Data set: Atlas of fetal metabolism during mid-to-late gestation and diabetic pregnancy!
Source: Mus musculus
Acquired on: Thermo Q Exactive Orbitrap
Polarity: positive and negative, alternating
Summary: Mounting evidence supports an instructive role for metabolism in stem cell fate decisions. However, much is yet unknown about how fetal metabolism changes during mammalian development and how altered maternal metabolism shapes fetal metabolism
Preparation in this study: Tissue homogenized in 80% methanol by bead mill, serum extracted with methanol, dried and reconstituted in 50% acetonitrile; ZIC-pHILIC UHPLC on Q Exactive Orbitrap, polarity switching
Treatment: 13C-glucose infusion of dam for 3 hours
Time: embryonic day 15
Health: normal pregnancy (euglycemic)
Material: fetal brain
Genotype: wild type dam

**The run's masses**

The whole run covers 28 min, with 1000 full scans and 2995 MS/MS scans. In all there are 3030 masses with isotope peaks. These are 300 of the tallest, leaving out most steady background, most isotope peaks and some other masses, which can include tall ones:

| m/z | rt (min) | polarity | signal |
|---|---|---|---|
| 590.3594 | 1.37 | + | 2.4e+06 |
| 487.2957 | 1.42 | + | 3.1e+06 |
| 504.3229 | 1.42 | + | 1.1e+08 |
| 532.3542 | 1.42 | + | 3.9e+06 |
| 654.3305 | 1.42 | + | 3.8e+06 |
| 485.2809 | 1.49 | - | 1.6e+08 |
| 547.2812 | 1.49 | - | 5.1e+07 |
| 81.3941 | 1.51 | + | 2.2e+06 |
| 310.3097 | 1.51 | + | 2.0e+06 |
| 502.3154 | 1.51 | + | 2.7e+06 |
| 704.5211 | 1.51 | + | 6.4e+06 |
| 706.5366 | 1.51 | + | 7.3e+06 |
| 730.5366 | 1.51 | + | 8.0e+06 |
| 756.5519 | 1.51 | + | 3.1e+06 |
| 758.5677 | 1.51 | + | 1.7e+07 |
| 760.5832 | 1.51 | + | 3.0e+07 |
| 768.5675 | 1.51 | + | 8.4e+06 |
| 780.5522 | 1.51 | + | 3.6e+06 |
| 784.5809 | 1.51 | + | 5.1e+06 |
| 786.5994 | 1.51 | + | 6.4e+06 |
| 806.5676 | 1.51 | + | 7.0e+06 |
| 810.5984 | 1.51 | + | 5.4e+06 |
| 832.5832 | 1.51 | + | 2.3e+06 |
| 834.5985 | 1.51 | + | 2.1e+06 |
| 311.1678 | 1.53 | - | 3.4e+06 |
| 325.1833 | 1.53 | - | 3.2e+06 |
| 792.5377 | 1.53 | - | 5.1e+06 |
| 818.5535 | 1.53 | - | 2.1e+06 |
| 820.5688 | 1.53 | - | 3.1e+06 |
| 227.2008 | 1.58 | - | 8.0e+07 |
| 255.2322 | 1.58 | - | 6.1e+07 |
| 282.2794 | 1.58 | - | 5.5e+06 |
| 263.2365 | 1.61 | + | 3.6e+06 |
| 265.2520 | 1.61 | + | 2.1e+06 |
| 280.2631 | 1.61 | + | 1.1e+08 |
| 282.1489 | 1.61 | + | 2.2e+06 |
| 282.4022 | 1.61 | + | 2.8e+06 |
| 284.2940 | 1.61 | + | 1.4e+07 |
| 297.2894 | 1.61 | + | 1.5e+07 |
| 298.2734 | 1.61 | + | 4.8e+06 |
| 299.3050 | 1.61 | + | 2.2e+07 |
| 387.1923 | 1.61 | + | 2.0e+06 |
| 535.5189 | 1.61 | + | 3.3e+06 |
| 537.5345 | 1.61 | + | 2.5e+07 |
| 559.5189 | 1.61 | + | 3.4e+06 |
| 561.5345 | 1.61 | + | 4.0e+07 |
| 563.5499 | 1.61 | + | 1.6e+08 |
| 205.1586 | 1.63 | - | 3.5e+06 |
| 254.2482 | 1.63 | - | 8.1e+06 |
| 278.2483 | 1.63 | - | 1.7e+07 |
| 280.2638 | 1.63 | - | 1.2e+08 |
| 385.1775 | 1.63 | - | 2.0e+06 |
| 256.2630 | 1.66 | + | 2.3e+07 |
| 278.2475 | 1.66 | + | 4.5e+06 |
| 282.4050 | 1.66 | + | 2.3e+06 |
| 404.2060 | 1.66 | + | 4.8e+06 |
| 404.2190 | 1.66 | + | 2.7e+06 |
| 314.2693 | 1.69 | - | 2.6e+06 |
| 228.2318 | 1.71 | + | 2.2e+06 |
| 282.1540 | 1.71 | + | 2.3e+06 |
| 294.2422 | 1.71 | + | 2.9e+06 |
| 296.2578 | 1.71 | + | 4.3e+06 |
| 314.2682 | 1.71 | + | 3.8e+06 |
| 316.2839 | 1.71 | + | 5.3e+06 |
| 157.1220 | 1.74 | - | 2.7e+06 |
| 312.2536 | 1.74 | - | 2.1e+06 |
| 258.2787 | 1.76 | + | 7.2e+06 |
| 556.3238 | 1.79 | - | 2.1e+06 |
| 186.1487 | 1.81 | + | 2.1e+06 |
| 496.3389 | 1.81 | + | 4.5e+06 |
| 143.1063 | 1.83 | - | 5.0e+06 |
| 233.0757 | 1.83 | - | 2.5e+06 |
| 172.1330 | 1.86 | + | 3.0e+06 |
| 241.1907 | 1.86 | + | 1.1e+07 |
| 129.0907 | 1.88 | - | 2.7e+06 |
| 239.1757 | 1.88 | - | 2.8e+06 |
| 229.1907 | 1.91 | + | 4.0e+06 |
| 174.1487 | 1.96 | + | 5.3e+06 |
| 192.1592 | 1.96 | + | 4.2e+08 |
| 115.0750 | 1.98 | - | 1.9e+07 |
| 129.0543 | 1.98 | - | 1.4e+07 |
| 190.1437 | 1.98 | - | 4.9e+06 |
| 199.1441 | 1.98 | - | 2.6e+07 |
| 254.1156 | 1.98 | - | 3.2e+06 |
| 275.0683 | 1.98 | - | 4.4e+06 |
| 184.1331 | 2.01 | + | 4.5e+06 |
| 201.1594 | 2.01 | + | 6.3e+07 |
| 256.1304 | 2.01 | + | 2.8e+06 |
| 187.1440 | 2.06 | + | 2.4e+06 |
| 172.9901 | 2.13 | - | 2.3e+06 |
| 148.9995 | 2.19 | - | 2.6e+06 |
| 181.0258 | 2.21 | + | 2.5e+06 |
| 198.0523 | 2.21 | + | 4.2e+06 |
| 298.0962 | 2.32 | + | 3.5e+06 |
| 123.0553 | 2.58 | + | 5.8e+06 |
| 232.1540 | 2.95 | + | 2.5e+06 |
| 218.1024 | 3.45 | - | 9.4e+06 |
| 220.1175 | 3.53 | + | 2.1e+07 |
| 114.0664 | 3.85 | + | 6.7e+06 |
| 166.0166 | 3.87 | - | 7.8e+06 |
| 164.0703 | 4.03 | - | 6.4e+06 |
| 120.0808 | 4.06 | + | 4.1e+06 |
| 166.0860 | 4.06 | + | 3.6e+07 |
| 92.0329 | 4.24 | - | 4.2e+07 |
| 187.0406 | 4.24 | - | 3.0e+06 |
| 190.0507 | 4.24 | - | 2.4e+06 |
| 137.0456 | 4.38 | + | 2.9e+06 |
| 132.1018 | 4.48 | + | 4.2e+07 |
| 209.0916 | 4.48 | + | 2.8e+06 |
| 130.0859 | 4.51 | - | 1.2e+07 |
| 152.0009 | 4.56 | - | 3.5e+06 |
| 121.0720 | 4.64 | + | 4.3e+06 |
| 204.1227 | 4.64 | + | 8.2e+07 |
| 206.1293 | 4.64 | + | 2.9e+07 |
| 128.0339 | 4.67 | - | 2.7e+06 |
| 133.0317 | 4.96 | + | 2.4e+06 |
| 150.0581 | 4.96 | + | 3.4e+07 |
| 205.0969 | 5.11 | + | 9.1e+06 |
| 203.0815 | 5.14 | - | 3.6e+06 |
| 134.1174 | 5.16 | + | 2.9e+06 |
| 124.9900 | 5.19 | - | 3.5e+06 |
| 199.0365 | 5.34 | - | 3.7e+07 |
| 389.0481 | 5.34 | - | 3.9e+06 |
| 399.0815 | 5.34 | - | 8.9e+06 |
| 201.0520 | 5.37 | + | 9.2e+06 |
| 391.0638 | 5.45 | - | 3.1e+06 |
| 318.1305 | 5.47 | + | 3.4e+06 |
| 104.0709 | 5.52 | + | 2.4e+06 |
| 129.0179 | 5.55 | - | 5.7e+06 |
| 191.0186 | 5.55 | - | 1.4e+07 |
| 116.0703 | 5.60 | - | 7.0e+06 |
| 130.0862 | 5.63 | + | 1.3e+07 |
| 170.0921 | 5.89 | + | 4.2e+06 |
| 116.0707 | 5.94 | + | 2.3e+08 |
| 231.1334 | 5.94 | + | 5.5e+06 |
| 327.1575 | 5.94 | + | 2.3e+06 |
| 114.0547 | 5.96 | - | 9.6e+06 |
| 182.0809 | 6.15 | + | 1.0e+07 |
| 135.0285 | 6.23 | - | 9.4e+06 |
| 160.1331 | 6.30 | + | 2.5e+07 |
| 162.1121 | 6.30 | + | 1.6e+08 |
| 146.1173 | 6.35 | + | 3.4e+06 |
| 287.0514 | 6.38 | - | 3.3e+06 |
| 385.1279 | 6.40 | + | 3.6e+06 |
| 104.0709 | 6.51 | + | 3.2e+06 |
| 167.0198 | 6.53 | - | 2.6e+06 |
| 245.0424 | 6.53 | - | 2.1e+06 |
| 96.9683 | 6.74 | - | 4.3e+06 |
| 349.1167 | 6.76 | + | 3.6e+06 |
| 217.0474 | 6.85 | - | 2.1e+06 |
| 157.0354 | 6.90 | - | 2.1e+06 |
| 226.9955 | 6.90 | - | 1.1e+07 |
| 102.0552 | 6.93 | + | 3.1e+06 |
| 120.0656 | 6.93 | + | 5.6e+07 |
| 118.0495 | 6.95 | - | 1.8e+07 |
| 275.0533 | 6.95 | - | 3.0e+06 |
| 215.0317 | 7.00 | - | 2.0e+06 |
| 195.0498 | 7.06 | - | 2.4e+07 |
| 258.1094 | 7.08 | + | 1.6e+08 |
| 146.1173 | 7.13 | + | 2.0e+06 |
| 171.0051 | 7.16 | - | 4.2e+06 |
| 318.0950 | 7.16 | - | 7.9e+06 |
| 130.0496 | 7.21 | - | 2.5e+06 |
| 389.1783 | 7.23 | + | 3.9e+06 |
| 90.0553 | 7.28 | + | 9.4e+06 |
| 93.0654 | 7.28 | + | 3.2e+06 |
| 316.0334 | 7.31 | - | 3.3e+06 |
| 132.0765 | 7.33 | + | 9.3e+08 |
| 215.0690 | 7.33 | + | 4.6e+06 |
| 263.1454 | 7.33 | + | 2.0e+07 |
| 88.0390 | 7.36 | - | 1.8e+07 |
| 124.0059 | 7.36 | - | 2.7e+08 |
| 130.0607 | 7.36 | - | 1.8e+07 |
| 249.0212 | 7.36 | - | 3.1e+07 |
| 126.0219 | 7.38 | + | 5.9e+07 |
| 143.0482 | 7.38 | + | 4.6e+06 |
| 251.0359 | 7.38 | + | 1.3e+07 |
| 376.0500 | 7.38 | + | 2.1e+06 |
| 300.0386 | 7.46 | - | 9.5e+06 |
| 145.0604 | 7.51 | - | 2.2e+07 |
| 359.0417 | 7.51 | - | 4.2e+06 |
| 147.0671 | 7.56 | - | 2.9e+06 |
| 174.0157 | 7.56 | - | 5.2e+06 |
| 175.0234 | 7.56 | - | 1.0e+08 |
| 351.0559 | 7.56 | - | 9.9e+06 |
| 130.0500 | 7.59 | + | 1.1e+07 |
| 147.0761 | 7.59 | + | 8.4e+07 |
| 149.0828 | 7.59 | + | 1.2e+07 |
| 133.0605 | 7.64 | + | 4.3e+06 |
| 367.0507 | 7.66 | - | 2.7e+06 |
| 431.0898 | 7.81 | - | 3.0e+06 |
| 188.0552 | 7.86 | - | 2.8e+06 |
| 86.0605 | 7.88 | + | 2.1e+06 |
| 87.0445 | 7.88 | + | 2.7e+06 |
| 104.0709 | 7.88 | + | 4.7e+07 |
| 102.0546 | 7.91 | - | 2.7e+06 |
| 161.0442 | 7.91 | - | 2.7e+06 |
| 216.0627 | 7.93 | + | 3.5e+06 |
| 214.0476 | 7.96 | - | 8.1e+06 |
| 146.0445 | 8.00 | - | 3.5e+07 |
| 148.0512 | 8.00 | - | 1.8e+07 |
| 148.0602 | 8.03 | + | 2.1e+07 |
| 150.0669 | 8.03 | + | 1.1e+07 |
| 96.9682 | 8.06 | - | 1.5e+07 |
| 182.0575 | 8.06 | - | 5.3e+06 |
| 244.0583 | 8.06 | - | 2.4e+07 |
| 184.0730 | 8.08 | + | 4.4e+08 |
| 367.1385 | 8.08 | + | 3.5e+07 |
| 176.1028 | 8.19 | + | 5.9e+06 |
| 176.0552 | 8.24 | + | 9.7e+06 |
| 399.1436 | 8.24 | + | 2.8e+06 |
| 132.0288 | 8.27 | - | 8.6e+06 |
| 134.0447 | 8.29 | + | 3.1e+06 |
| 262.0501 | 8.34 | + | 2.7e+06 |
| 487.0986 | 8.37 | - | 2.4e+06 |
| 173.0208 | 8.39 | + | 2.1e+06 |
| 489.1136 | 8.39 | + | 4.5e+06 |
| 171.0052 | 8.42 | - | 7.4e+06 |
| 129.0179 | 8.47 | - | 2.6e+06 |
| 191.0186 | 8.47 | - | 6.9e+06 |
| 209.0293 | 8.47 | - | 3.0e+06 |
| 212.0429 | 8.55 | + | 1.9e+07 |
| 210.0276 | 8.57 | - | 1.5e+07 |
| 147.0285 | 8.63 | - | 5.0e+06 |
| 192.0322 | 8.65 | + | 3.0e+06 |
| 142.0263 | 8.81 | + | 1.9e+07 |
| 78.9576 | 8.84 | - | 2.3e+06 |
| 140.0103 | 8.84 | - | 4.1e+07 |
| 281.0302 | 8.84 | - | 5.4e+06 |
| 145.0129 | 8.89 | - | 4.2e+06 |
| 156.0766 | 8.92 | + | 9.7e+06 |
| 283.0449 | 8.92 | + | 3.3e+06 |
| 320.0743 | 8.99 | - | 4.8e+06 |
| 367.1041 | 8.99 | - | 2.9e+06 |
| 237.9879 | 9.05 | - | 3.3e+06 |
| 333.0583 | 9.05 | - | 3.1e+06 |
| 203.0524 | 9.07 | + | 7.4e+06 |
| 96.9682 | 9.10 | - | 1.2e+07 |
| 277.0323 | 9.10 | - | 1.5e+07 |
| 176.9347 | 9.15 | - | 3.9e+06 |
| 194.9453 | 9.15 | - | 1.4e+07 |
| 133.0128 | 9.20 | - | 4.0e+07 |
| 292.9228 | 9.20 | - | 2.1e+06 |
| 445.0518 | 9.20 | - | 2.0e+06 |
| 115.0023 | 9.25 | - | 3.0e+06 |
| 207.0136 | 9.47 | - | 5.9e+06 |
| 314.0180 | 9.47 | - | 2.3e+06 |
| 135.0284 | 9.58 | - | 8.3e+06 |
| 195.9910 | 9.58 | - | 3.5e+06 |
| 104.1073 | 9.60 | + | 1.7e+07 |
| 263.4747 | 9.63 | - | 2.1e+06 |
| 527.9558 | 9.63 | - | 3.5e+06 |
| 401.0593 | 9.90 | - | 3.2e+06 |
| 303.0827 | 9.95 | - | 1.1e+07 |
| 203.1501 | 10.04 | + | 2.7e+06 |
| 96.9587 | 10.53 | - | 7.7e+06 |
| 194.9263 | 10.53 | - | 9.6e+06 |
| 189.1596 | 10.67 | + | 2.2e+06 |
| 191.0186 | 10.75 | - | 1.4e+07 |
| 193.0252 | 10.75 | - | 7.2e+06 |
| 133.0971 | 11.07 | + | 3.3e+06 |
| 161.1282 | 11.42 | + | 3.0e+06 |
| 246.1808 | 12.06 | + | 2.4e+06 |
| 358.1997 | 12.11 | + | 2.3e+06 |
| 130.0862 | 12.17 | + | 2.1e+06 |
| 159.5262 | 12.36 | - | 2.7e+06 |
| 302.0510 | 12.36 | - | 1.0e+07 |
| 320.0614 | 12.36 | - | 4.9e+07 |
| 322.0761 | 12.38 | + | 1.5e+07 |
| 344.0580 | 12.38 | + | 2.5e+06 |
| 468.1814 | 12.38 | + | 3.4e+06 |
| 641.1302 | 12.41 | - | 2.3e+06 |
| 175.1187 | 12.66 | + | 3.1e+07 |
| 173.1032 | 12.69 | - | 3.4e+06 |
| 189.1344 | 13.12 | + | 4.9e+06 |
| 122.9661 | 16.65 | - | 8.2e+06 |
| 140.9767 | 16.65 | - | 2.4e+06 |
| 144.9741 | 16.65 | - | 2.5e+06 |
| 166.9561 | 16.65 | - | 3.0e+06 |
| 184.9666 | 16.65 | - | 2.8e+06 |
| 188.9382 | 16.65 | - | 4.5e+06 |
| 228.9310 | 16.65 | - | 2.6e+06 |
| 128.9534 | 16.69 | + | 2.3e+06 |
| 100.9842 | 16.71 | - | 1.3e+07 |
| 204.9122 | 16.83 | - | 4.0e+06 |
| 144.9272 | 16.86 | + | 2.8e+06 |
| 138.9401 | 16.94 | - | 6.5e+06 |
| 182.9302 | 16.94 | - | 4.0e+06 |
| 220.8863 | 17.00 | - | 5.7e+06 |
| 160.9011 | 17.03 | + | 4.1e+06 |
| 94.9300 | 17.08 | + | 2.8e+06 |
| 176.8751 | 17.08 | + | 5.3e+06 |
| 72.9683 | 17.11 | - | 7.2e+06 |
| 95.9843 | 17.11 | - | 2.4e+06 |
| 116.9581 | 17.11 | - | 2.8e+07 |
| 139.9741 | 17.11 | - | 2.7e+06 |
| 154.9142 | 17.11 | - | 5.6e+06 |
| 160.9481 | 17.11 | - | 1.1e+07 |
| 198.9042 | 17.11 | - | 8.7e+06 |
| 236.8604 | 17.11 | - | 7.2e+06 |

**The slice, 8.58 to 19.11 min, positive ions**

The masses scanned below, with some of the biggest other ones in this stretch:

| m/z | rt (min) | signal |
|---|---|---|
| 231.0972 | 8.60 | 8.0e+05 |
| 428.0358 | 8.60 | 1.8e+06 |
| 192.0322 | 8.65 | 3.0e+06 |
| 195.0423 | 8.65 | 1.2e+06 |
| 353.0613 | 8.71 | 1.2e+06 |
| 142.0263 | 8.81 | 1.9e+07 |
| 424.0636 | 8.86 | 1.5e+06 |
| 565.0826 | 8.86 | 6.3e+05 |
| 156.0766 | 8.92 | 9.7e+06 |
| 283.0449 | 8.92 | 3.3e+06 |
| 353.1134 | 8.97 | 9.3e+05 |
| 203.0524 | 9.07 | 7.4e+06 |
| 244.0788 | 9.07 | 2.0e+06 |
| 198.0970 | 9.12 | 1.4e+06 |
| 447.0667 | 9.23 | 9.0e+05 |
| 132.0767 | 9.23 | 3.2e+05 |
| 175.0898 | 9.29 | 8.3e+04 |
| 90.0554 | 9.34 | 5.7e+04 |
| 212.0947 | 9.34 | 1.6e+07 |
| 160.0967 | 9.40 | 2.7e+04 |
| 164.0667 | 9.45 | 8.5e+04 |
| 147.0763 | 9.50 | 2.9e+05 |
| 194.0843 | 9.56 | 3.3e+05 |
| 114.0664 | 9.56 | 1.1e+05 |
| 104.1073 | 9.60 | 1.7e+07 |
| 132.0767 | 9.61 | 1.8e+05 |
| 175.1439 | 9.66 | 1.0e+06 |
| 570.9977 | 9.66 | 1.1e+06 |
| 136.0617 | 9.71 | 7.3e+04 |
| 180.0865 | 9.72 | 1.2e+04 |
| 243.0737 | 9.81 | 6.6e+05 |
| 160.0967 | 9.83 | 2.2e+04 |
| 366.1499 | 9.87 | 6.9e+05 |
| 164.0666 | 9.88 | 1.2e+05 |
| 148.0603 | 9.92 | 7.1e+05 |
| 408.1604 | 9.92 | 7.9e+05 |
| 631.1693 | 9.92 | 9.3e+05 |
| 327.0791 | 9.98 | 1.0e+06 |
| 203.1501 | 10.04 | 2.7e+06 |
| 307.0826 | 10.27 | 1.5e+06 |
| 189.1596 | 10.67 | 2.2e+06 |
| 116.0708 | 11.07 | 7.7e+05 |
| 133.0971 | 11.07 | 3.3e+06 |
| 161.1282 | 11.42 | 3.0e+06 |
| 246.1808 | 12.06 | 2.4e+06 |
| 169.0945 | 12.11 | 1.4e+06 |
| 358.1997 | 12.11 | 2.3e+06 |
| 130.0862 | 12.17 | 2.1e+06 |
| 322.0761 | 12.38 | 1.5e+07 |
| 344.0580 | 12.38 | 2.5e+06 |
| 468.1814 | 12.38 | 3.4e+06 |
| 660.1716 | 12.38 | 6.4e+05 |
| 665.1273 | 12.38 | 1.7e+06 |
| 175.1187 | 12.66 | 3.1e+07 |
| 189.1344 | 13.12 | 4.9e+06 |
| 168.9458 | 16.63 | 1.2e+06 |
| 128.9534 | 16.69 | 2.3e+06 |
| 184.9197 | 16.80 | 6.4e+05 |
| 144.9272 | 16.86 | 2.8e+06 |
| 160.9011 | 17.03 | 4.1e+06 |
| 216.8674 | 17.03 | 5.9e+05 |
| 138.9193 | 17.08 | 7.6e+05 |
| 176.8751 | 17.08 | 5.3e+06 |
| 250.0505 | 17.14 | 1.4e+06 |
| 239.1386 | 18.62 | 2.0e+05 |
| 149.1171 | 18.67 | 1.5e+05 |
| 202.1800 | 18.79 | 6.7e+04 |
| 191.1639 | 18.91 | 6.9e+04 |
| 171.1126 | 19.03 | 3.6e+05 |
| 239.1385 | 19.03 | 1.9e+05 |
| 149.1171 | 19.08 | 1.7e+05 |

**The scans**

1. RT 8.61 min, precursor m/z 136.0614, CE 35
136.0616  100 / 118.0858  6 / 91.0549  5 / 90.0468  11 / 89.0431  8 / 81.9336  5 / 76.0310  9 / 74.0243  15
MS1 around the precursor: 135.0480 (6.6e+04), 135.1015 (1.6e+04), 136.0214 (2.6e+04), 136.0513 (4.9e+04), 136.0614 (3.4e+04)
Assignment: Ion formula probably C5H6N5+. May be an in-source fragment. The spectrum may be mixed.

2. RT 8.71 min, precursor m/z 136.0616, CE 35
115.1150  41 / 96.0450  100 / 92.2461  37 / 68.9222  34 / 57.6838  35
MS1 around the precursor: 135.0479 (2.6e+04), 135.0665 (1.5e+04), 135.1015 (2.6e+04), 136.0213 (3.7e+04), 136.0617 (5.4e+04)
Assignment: Ion formula probably C5H6N5+. Much of the strong signal is not assigned to this ion. The spectrum may be mixed.

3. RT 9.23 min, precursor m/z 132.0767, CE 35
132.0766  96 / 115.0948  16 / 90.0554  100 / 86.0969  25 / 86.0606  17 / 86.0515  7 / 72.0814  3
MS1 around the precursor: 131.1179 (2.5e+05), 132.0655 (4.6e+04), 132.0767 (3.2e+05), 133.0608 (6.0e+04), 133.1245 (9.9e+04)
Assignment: [M+H]+ of C4H9N3O2; best candidate, uncertain: Creatine, CN(CC(=O)O)C(=N)N. Likely class: Carboxylic acids and derivatives.
Peak assignments: 90.0554 C3H8NO2+ (CH2N2 lost) | 132.0766 C4H10N3O2+ (precursor)
Chance of each structure for C4H9N3O2 [M+H]+: Creatine, CN(CC(=O)O)C(=N)N 0.67 | other 0.33

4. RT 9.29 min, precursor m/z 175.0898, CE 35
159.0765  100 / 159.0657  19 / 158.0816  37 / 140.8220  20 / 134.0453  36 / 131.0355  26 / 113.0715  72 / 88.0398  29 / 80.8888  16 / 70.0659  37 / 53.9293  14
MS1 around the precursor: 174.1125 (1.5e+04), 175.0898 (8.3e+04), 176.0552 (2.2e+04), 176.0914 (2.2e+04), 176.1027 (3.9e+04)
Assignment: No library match. No formula scored well. Fragments with one fitting formula: 113.0715 C5H9N2O+, 70.0659 C4H8N+. Often a marker: 70.0659 (proline immonium); isomers are possible.

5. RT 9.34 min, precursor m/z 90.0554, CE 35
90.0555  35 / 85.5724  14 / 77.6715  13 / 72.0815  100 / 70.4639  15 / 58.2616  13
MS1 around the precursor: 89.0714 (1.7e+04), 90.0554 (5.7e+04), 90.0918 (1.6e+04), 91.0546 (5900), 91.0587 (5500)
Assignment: The ion is C3H8NO2+. A better scan would help confirm this. Much of the strong signal is not assigned to this ion.

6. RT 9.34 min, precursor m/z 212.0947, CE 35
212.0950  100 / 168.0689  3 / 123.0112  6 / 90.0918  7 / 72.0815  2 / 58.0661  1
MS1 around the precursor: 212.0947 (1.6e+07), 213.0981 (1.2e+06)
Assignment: The ion is C7H18NO4S+. Likely class: Organic sulfonic acids and derivatives.
Peak assignments: 58.0661 C3H8N+ (C4H10O4S lost) | 72.0815 C4H10N+ (C3H8O4S lost) | 90.0918 C4H12NO+ (C3H6O3S lost) | 123.0112 C3H7O3S+ (C4H11NO lost) | 168.0689 C5H14NO3S+ (C2H4O lost) | 212.0950 C7H18NO4S+ (precursor)

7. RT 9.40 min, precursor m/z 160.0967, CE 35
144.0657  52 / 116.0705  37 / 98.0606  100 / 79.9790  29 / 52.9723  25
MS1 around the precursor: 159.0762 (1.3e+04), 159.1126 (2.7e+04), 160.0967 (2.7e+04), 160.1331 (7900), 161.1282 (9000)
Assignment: Likely formula C7H13NO3 ([M+H]+, ion C7H14NO3+).
Peak assignments: 98.0606 C5H8NO+ (C2H6O2 lost) | 116.0705 C5H10NO2+ (C2H4O lost) | 144.0657 C6H10NO3+ (CH4 lost)
Chance of each structure for C7H13NO3 [M+H]+: 8-azabicyclo[3.2.1]octane-1,2,7-triol, OC1CCC2CC(O)C1(O)N2 0.22 | 1,4,9-trioxa-8-azaspiro[4.6]undecane, C1CC2(CCON1)OCCO2 0.05 | OC1CC2CCC(C1O)N2O (in silico) 0.03 | OC1CC2CC(O)C(N2)C1O (in silico) 0.03 | other 0.67

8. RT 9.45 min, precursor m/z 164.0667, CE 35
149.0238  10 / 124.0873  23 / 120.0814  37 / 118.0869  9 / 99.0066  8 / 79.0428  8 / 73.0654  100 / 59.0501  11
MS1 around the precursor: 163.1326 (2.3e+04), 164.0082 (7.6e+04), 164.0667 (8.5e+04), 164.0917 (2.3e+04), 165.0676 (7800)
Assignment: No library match. No formula scored well. The spectrum may be mixed.

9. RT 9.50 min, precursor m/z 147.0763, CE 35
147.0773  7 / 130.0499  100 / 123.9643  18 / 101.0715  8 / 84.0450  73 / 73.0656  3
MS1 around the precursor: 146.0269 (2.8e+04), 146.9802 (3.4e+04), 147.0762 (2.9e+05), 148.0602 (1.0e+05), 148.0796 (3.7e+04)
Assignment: Likely Glutamine, NC(=O)CCC(N)C(=O)O (C5H10N2O3, [M+H]+). Likely class: Carboxylic acids and derivatives.
Peak assignments: 84.0450 C4H6NO+ (CH5NO2 lost) | 101.0715 C4H9N2O+ (CH2O2 lost) | 130.0499 C5H8NO3+ (NH3 lost) | 147.0773 C5H11N2O3+ (precursor)
Chance of each structure for C5H10N2O3 [M+H]+: Glutamine, NC(=O)CCC(N)C(=O)O 0.74 | other 0.26

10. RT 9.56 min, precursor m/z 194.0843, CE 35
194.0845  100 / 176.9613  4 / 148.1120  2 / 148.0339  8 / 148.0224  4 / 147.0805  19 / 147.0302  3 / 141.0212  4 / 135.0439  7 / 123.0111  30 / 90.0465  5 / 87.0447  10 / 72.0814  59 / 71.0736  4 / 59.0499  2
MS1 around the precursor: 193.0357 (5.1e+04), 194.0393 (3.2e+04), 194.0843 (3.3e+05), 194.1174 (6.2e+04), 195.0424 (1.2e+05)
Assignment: Ion formula probably C7H16NO3S+.
Peak assignments: 72.0814 C4H10N+ (C3H6O3S lost) | 87.0447 C4H7O2+ (C3H9NOS lost) | 123.0111 C3H7O3S+ (C4H9N lost) | 194.0845 C7H16NO3S+ (precursor)

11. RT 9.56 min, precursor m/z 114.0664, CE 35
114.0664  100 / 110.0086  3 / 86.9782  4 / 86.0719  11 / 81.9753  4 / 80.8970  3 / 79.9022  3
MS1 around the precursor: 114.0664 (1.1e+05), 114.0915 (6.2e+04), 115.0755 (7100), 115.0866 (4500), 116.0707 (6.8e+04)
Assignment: Ion formula probably C4H8N3O+.

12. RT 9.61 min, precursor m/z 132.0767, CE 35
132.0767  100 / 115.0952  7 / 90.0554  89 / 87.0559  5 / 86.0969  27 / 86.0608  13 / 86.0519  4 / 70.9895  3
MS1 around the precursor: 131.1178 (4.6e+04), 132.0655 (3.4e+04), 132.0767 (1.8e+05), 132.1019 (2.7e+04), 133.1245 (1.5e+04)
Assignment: [M+H]+ of C4H9N3O2; best candidate, uncertain: Creatine, CN(CC(=O)O)C(=N)N. Likely class: Carboxylic acids and derivatives.
Peak assignments: 87.0559 C3H7N2O+ (CH3NO lost) | 90.0554 C3H8NO2+ (CH2N2 lost) | 132.0767 C4H10N3O2+ (precursor)
Chance of each structure for C4H9N3O2 [M+H]+: Creatine, CN(CC(=O)O)C(=N)N 0.68 | other 0.32

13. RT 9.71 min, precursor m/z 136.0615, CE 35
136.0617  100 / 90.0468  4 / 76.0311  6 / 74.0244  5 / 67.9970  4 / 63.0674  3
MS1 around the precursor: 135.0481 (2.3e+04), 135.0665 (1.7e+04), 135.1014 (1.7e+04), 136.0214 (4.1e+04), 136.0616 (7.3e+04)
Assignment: Ion formula probably C5H6N5+.

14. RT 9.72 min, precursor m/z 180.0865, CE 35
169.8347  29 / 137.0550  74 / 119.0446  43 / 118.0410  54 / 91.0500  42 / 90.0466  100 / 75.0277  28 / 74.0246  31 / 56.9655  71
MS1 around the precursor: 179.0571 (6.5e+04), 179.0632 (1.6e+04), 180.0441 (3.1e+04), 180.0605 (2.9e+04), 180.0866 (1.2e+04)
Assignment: Ion formula probably C6H14NO5+. A better scan would help confirm this. Much of the strong signal is not assigned to this ion. The spectrum may be mixed.

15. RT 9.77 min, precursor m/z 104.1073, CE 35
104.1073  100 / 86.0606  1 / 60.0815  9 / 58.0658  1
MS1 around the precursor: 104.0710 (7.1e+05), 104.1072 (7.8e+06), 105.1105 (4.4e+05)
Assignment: Likely Choline, C[N+](C)(C)CCO (C5H14NO, [M]+). Likely class: Organonitrogen compounds.
Peak assignments: 58.0658 C3H8N+ dimethyliminium | 60.0815 C3H10N+ protonated trimethylamine | 104.1073 C5H14NO+ (precursor)
Chance of each structure for C5H14NO [M]+: Choline, C[N+](C)(C)CCO 0.89 | other 0.11

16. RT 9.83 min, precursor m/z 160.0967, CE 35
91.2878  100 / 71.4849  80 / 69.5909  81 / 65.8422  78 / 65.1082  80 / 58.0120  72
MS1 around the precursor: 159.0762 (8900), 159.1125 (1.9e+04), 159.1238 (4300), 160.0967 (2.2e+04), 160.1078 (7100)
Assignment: Ion formula probably C7H14NO3+. A better scan would help confirm this. Much of the strong signal is not assigned to this ion.

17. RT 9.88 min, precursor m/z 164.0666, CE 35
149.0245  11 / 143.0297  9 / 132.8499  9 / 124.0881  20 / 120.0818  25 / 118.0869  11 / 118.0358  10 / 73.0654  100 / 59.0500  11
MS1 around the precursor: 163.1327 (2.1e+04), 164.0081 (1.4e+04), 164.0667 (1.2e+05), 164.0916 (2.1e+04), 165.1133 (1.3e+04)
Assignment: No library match. No formula scored well.

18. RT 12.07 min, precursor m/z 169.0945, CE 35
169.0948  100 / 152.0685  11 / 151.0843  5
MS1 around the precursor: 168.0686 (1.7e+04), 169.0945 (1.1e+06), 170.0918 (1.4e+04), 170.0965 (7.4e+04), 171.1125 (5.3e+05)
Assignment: The ion is C6H14N2NaO2+.
Peak assignments: 151.0843 C6H12N2NaO+ (H2O lost) | 152.0685 C6H11NNaO2+ (NH3 lost) | 169.0948 C6H14N2NaO2+ (precursor)

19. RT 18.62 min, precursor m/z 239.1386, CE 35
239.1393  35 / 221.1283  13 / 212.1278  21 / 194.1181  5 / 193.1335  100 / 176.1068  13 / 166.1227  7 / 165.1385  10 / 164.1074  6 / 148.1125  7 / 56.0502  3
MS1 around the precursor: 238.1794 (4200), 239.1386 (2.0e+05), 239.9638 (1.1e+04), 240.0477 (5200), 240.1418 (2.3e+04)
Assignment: The ion is C12H19N2O3+.
Peak assignments: 148.1125 C10H14N+ (C2H5NO3 lost) | 164.1074 C10H14NO+ (C2H5NO2 lost) | 165.1385 C10H17N2+ (C2H2O3 lost) | 166.1227 C10H16NO+ (C2H3NO2 lost) | 176.1068 C11H14NO+ (CH5NO2 lost) | 193.1335 C11H17N2O+ (CH2O2 lost) | 194.1181 C11H16NO2+ (CH3NO lost) | 212.1278 C11H18NO3+ (HCN lost) | 221.1283 C12H17N2O2+ (H2O lost) | 239.1393 C12H19N2O3+ (precursor)
Chance of each structure for C12H18N2O3 [M+H]+: O=C(O)C1C2CNCC(C2)C2CCCC(=O)N21 0.04 | 2-amino-6-(2-formyl-5-methylpyrrol-1-yl)hexanoic acid, Cc1ccc(C=O)n1CCCCC(N)C(=O)O (in silico) 0.04 | O=C(O)C1CC2(CN1)CC1(CCCC1)NC2=O 0.03 | other 0.89

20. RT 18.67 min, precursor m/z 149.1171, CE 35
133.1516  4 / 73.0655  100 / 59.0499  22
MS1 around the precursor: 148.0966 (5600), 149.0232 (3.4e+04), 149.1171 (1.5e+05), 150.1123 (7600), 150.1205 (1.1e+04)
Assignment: The ion is C7H17O3+. Likely class: Organooxygen compounds.
Peak assignments: 59.0499 C3H7O+ (C4H10O2 lost) | 73.0655 C4H9O+ (C3H8O2 lost)
Chance of each structure for C7H16O3 [M+H]+: 1-(1-methoxypropan-2-yloxy)propan-2-ol, COCC(C)OCC(C)O 0.10 | other 0.90

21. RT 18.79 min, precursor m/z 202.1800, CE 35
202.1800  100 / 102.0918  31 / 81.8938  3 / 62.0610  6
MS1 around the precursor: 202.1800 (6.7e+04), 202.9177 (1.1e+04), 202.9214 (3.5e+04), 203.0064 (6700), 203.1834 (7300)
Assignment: The ion is C11H24NO2+.
Peak assignments: 62.0610 C2H8NO+ (C9H16O lost) | 102.0918 C5H12NO+ (C6H12O lost) | 202.1800 C11H24NO2+ (precursor)
Chance of each structure for C11H23NO2 [M+H]+: 4-Hydroxy-1-(2-hydroxyethyl)-2,2,6,6-tetramethylpiperidine, CC1(C)CC(O)CC(C)(C)N1CCO 0.24 | other 0.76

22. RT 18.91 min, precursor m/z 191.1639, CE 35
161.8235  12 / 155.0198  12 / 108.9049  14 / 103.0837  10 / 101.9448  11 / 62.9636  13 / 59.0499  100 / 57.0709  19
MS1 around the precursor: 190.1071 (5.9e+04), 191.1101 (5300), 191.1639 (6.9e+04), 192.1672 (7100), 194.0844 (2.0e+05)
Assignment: Likely formula C10H22O3 ([M+H]+, ion C10H23O3+).
Peak assignments: 57.0709 C4H9+ (C6H14O3 lost) | 59.0499 C3H7O+ (C7H16O2 lost)
Chance of each structure for C10H22O3 [M+H]+: 1-(1-butoxypropan-2-yloxy)propan-2-ol, CCCCOCC(C)OCC(C)O 0.19 | 2-(2-butoxypropoxy)propan-1-ol, CCCCOC(C)COC(C)CO 0.03 | other 0.78

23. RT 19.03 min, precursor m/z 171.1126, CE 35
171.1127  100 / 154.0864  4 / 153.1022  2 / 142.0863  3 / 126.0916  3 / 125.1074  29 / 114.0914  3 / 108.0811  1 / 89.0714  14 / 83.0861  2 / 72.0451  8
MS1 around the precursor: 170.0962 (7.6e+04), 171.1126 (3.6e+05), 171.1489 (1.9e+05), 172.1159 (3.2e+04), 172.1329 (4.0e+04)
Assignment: The ion is C8H15N2O2+.
Peak assignments: 72.0451 C3H6NO+ (C5H9NO lost) | 83.0861 C6H11+ (C2H4N2O2 lost) | 89.0714 C3H9N2O+ (C5H6O lost) | 108.0811 C7H10N+ (CH5NO2 lost) | 114.0914 C6H12NO+ (C2H3NO lost) | 125.1074 C7H13N2+ (CH2O2 lost) | 126.0916 C7H12NO+ (CH3NO lost) | 142.0863 C7H12NO2+ (CH3N lost) | 153.1022 C8H13N2O+ (H2O lost) | 154.0864 C8H12NO2+ (NH3 lost) | 171.1127 C8H15N2O2+ (precursor)
Chance of each structure for C8H14N2O2 [M+H]+: 1,5-diazecane-2,6-dione, O=C1CCCCNC(=O)CCN1 0.10 | other 0.90

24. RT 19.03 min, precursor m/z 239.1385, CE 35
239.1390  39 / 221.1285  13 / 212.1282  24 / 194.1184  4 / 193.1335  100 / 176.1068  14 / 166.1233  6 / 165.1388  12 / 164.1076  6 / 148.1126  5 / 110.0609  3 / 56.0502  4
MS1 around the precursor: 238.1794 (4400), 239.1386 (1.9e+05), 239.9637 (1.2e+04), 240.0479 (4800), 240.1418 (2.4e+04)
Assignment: The ion is C12H19N2O3+. Likely class: Carboxylic acids and derivatives.
Peak assignments: 56.0502 C3H6N+ (C9H13NO3 lost) | 148.1126 C10H14N+ (C2H5NO3 lost) | 164.1076 C10H14NO+ (C2H5NO2 lost) | 165.1388 C10H17N2+ (C2H2O3 lost) | 166.1233 C10H16NO+ (C2H3NO2 lost) | 176.1068 C11H14NO+ (CH5NO2 lost) | 193.1335 C11H17N2O+ (CH2O2 lost) | 212.1282 C11H18NO3+ (HCN lost) | 221.1285 C12H17N2O2+ (H2O lost) | 239.1390 C12H19N2O3+ (precursor)
Chance of each structure for C12H18N2O3 [M+H]+: O=C(O)C1C2CNCC(C2)C2CCCC(=O)N21 0.04 | 2-amino-6-(2-formyl-5-methylpyrrol-1-yl)hexanoic acid, Cc1ccc(C=O)n1CCCCC(N)C(=O)O (in silico) 0.04 | O=C(O)C1CC2(CN1)CC1(CCCC1)NC2=O 0.03 | other 0.89

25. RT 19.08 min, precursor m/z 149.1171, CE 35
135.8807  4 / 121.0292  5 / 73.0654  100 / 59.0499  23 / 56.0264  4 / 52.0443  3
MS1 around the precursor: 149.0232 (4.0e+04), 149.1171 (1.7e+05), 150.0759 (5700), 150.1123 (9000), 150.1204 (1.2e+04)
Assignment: Likely formula C7H16O3 ([M+H]+, ion C7H17O3+). Likely class: Organooxygen compounds.
Peak assignments: 59.0499 C3H7O+ (C4H10O2 lost) | 73.0654 C4H9O+ (C3H8O2 lost)
Chance of each structure for C7H16O3 [M+H]+: 1-(1-methoxypropan-2-yloxy)propan-2-ol, COCC(C)OCC(C)O 0.21 | 2-(2-methoxypropoxy)propan-1-ol, COC(C)COC(C)CO 0.03 | other 0.76

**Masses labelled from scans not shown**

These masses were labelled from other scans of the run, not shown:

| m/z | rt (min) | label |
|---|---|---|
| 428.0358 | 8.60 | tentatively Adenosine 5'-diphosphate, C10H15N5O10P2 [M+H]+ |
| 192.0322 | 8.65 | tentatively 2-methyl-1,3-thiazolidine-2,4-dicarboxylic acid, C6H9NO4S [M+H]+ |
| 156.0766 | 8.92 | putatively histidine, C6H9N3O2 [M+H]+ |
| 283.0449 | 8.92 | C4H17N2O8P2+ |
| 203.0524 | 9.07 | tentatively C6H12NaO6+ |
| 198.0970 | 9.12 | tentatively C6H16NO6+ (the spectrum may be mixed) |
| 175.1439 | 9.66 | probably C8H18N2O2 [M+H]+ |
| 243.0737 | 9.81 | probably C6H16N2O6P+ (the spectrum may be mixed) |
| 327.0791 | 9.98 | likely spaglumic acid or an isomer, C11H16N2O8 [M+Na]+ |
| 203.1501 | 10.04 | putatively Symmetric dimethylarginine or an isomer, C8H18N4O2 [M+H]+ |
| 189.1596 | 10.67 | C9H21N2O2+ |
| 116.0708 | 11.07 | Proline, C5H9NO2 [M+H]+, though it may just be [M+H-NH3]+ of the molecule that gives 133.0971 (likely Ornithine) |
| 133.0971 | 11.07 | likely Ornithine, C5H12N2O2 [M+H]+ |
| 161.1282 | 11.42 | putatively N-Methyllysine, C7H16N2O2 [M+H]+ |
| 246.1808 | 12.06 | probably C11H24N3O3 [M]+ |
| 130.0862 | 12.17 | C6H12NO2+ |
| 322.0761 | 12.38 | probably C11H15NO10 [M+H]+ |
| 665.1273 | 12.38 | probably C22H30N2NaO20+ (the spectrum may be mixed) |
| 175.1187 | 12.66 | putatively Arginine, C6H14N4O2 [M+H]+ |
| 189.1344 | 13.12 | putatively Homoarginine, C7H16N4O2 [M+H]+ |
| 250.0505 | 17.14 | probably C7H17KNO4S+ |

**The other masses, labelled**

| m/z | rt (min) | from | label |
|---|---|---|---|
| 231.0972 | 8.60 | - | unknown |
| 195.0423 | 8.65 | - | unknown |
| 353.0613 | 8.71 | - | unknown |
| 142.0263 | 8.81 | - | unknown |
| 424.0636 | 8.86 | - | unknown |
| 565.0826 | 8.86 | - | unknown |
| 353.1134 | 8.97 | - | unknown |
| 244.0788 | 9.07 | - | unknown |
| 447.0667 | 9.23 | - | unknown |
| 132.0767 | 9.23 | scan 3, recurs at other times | tentatively Creatine, C4H9N3O2 [M+H]+ (perhaps background, or a peak's tail) |
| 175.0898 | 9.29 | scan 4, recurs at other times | unknown (perhaps background, or a peak's tail) |
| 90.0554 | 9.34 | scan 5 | probably C3H8NO2+ (the spectrum may be mixed) |
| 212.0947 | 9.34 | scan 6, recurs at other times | C7H18NO4S+ (perhaps background, or a peak's tail) |
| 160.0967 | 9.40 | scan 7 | probably C7H13NO3 [M+H]+ |
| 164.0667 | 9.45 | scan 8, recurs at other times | unknown (perhaps background, or a peak's tail) |
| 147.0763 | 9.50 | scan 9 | likely Glutamine, C5H10N2O3 [M+H]+ |
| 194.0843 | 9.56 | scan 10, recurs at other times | tentatively C7H16NO3S+ (perhaps background, or a peak's tail) |
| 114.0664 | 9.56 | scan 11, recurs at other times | tentatively C4H8N3O+ (perhaps background, or a peak's tail) |
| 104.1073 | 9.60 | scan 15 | likely Choline, C5H14NO [M]+ |
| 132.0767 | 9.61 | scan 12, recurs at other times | tentatively Creatine, C4H9N3O2 [M+H]+ (perhaps background, or a peak's tail) |
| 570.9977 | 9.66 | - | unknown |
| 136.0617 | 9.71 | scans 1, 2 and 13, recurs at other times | tentatively C5H6N5+ (the spectrum may be mixed) (perhaps background, or a peak's tail) |
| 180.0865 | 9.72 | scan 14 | tentatively C6H14NO5+ (the spectrum may be mixed) |
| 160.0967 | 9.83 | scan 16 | tentatively C7H14NO3+ (the spectrum may be mixed) |
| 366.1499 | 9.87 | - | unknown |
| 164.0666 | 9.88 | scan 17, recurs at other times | unknown (perhaps background, or a peak's tail) |
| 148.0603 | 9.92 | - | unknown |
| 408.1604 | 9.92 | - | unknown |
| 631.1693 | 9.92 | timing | probably [2M+Na]+ of the molecule that gives 327.0791 (likely spaglumic acid or an isomer) |
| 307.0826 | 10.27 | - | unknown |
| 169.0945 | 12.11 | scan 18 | C6H14N2NaO2+ |
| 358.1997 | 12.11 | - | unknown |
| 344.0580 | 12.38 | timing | probably [M+Na]+ of the molecule that gives 322.0761 (C11H15NO10) |
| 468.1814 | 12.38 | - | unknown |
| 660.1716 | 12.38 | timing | probably [2M+NH4]+ of the molecule that gives 322.0761 (C11H15NO10) |
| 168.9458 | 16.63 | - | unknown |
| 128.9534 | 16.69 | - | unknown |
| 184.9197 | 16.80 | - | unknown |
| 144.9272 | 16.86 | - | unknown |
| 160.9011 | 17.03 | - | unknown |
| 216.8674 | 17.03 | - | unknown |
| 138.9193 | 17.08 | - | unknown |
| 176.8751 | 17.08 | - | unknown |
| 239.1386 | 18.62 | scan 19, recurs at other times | C12H19N2O3+ (perhaps background, or a peak's tail) |
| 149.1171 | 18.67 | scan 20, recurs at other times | C7H17O3+ (perhaps background, or a peak's tail) |
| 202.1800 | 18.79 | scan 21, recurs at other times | C11H24NO2+ (perhaps background, or a peak's tail) |
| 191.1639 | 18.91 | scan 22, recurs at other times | probably C10H22O3 [M+H]+ (perhaps background, or a peak's tail) |
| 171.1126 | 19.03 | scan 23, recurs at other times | C8H15N2O2+ (perhaps background, or a peak's tail) |
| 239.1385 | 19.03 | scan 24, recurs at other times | C12H19N2O3+ (perhaps background, or a peak's tail) |
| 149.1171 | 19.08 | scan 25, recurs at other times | probably C7H16O3 [M+H]+ (perhaps background, or a peak's tail) |

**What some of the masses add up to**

- At 9.98 min, 2 masses probably come from one molecule, likely spaglumic acid or an isomer (C11H16N2O8): 327.0791 [M+Na]+ and 631.1693 [2M+Na]+.
- At 12.38 min, 3 masses probably come from one molecule, C11H15NO10: 322.0761 [M+H]+, 344.0580 [M+Na]+ and 660.1716 [2M+NH4]+.